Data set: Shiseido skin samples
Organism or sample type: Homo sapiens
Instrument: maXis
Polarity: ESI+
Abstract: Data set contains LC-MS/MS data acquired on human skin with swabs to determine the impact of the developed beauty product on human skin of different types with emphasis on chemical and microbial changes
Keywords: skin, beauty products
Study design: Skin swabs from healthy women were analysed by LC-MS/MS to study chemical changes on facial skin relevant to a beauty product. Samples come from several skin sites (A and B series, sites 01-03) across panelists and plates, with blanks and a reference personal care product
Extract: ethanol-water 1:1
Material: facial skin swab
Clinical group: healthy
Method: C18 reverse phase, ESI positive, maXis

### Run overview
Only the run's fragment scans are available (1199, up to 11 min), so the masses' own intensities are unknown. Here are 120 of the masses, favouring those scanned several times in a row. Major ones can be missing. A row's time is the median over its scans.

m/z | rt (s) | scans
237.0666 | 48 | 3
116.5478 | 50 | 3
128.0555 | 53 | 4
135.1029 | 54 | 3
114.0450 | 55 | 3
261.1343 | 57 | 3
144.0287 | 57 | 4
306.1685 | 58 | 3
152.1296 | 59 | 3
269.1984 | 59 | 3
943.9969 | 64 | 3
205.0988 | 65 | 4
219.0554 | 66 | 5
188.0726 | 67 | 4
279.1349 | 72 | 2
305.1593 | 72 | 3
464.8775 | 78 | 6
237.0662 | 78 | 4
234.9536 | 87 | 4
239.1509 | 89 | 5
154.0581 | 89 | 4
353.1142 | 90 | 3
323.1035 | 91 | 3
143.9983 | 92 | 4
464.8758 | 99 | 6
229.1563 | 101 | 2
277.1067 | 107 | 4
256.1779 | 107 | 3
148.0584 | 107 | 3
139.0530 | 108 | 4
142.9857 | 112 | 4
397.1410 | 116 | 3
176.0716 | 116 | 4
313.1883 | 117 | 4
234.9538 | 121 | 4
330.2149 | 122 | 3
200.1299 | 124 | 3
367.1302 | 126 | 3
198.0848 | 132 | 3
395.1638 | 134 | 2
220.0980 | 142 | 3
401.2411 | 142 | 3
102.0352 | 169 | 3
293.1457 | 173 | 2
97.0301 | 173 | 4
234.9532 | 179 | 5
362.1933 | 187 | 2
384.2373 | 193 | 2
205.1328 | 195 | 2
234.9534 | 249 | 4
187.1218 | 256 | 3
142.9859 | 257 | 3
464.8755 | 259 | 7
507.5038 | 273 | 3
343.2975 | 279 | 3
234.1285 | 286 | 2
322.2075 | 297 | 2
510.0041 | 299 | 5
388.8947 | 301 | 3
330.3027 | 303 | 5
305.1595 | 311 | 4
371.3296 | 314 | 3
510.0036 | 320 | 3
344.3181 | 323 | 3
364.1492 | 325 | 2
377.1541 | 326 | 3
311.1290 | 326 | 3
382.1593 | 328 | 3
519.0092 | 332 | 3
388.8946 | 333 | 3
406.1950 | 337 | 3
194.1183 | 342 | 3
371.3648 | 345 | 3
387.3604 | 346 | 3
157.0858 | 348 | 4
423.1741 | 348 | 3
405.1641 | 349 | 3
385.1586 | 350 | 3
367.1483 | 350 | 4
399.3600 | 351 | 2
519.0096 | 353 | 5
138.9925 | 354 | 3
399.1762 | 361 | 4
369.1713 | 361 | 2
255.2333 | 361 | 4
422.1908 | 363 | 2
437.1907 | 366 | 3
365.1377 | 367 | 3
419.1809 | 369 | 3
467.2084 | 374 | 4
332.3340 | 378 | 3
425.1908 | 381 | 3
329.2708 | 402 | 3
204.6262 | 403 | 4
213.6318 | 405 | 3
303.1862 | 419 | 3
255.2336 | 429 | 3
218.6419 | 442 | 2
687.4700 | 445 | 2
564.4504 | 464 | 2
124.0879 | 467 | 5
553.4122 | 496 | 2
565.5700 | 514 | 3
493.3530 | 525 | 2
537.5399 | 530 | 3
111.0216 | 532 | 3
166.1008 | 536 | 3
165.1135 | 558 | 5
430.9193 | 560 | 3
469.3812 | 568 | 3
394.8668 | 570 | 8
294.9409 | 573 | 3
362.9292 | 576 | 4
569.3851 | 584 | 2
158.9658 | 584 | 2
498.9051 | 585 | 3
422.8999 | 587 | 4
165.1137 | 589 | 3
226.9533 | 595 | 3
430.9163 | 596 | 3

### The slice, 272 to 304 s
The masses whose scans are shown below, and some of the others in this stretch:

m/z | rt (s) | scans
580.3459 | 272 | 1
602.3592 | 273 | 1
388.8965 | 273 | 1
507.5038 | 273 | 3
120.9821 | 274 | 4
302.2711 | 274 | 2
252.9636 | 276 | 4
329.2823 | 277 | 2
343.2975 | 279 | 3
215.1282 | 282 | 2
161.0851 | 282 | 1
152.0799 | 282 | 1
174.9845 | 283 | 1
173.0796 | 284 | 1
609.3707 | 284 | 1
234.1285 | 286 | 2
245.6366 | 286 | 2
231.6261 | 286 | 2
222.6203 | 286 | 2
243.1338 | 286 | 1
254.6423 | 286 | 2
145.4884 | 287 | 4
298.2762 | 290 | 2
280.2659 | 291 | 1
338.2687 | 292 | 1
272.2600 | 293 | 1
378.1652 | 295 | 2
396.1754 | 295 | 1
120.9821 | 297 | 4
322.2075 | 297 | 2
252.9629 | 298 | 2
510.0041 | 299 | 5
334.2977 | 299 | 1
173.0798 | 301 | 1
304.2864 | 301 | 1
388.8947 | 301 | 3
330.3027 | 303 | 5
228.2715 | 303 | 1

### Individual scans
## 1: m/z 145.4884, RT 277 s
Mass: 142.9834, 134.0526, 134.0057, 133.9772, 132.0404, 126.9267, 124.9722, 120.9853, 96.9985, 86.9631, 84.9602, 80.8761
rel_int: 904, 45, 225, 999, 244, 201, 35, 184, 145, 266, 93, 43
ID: Likely inorganic or metal-containing ion. This scan alone may not settle the call. Confidence 0.67.

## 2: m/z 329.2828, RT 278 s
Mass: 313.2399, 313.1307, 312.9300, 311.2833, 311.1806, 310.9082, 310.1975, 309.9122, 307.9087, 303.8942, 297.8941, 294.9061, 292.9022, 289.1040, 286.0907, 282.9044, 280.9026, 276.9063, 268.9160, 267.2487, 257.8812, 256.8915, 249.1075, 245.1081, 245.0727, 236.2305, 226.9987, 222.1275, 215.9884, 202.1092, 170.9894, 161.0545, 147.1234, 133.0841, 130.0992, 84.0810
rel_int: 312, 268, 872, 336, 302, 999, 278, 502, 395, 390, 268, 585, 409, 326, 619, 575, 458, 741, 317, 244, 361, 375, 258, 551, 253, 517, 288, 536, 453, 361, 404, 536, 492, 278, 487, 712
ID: Tentative composition C18H37N2O3+. This scan alone may not settle the call. Much of the strong signal is not assigned to this ion.

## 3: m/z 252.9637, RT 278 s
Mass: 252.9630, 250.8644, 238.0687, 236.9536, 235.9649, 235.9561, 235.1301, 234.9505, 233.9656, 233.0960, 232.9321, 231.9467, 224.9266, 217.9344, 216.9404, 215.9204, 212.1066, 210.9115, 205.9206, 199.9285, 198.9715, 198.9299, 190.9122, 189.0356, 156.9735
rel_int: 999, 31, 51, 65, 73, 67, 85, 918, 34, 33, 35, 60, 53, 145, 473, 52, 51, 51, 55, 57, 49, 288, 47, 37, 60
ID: Likely inorganic or metal-containing ion. Confidence 0.80.

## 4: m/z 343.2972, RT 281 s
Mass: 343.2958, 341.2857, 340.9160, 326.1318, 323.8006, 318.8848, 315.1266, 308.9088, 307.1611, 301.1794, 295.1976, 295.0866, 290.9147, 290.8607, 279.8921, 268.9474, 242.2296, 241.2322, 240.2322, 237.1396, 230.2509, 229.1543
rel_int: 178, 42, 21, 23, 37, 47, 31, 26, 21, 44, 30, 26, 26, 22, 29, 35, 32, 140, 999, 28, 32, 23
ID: Tentative composition C19H39N2O3+. Confidence 0.90.
Peaks: m/z 240.2322 C15H30NO+ | m/z 343.2958 precursor

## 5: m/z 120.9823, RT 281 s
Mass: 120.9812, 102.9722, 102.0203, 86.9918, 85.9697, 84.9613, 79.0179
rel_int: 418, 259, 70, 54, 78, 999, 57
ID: Likely inorganic or metal-containing ion. This scan alone may not settle the call. Confidence 0.69.

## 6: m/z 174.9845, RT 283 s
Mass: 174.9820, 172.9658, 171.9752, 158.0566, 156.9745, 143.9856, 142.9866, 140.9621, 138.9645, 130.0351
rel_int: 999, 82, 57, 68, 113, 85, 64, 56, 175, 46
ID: Likely inorganic or metal-containing ion. This scan alone may not settle the call. Confidence 0.76.

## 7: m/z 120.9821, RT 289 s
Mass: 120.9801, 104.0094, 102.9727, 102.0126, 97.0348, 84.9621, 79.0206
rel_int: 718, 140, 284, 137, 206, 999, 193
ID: Likely inorganic or metal-containing ion. This scan alone may not settle the call. Confidence 0.75.

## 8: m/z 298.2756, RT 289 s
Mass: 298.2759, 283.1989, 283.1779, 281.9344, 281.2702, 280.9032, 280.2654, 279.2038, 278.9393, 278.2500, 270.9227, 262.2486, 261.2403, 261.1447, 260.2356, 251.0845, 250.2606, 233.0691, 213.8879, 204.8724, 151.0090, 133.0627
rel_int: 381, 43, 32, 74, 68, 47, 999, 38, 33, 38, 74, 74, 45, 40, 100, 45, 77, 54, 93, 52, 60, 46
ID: Ion C18H36NO2+, likely [M+H]+ of C18H35NO2; structure open. Confidence 0.72.
Peaks: m/z 280.2654 C18H34NO+ loss of H2O | m/z 298.2759 precursor
Possible structures for C18H35NO2 [M+H]+ (probability): Cassine, CC(=O)CCCCCCCCCCC1CCC(O)C(C)N1, p=35% | 2-aminooctadeca-1,4-diene-1,3-diol, CCCCCCCCCCCCCC=CC(O)C(N)=CO, p=6% | not listed, p=59%

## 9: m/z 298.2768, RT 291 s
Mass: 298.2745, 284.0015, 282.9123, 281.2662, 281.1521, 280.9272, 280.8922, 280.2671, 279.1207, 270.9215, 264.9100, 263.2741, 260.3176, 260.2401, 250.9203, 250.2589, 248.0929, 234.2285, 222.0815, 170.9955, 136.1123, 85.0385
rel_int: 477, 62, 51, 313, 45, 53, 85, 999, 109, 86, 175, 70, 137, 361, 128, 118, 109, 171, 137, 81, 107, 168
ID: The ion is C18H36NO2+. This scan alone may not settle the call.

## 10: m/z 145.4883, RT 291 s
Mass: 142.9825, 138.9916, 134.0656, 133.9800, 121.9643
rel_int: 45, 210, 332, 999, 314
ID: Likely inorganic or metal-containing ion. This scan alone may not settle the call. Confidence 0.72.

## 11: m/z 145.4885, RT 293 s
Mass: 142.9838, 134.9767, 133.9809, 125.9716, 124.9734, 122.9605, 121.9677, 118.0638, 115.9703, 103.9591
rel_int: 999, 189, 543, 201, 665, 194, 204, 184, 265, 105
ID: Likely inorganic or metal-containing ion. Confidence 0.80.

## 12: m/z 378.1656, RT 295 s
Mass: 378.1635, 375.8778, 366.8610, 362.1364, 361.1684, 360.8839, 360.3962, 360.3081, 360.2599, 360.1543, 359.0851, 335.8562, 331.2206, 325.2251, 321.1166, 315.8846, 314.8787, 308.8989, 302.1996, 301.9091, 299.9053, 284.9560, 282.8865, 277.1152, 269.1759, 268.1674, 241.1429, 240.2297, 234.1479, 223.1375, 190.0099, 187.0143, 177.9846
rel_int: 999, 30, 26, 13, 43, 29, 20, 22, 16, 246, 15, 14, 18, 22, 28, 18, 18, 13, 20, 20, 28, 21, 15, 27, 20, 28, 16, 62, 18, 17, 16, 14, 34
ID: Tentatively Reduced haloperidol, OC(CCCN1CCC(O)(c2ccc(Cl)cc2)CC1)c1ccc(F)cc1 (C21H25ClFNO2, [M+H]+). Confidence 0.61.
Peaks: m/z 234.1479 C14H20NO2+ | m/z 268.1674 C18H22NO+ | m/z 277.1152 C17H19ClF+ | m/z 360.1543 C21H24ClFNO+ loss of H2O | m/z 362.1364 C20H22ClFNO2+ loss of CH4 | m/z 378.1635 precursor
Possible structures for C21H25ClFNO2 [M+H]+ (probability): Reduced haloperidol, OC(CCCN1CCC(O)(c2ccc(Cl)cc2)CC1)c1ccc(F)cc1, p=61% | not listed, p=39%

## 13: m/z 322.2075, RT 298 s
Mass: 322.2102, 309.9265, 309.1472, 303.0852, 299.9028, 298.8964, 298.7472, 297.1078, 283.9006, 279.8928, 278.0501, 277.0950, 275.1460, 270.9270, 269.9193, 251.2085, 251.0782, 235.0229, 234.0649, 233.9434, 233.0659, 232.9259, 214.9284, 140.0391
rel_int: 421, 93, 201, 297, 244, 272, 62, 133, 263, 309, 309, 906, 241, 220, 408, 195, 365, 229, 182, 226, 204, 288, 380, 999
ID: Tentative composition C15H32NO4S+. This scan alone may not settle the call. Much of the strong signal is not assigned to this ion.

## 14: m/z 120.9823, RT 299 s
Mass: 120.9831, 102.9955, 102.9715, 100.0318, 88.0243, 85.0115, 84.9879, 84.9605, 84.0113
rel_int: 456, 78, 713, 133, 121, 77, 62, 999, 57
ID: Likely inorganic or metal-containing ion. This scan alone may not settle the call. Confidence 0.53.

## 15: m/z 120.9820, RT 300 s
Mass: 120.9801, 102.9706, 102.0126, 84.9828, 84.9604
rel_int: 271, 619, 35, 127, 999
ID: Likely inorganic or metal-containing ion. This scan alone may not settle the call. Confidence 0.77.

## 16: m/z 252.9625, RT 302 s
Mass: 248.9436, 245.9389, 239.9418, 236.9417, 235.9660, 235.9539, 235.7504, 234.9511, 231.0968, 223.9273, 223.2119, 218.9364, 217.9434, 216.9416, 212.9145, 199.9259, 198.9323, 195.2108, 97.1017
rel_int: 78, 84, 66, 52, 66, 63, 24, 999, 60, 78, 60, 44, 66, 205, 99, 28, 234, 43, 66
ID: Likely inorganic or metal-containing ion. Confidence 0.80.

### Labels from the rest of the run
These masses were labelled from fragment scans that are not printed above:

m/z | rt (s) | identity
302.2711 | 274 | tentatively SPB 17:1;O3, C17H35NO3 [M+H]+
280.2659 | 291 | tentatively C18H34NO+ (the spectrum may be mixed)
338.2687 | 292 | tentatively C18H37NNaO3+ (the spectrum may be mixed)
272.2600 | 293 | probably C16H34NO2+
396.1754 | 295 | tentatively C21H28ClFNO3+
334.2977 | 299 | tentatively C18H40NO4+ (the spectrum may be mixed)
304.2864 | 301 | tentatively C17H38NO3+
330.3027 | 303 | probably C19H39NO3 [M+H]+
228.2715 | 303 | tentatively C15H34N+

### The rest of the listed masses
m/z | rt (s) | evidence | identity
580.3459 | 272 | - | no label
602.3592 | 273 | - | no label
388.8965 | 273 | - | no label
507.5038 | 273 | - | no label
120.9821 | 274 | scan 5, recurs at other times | probably an inorganic or metal-containing ion (perhaps background, or a peak's tail)
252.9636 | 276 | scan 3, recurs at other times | probably an inorganic or metal-containing ion (perhaps background, or a peak's tail)
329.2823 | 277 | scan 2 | tentatively C18H37N2O3+ (the spectrum may be mixed)
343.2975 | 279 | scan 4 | tentatively C19H39N2O3+
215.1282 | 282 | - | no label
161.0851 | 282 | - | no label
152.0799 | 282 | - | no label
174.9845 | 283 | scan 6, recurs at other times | probably an inorganic or metal-containing ion (perhaps background, or a peak's tail)
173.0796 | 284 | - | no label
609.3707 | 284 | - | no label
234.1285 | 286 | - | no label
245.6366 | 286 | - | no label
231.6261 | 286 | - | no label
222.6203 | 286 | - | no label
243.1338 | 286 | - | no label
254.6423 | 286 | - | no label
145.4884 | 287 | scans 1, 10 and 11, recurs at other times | probably an inorganic or metal-containing ion (perhaps background, or a peak's tail)
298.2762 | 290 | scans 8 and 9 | probably C18H35NO2 [M+H]+
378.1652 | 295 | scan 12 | tentatively Reduced haloperidol, C21H25ClFNO2 [M+H]+
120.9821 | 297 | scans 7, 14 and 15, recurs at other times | probably an inorganic or metal-containing ion (perhaps background, or a peak's tail)
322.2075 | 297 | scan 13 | tentatively C15H32NO4S+ (the spectrum may be mixed)
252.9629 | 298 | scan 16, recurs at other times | probably an inorganic or metal-containing ion (perhaps background, or a peak's tail)
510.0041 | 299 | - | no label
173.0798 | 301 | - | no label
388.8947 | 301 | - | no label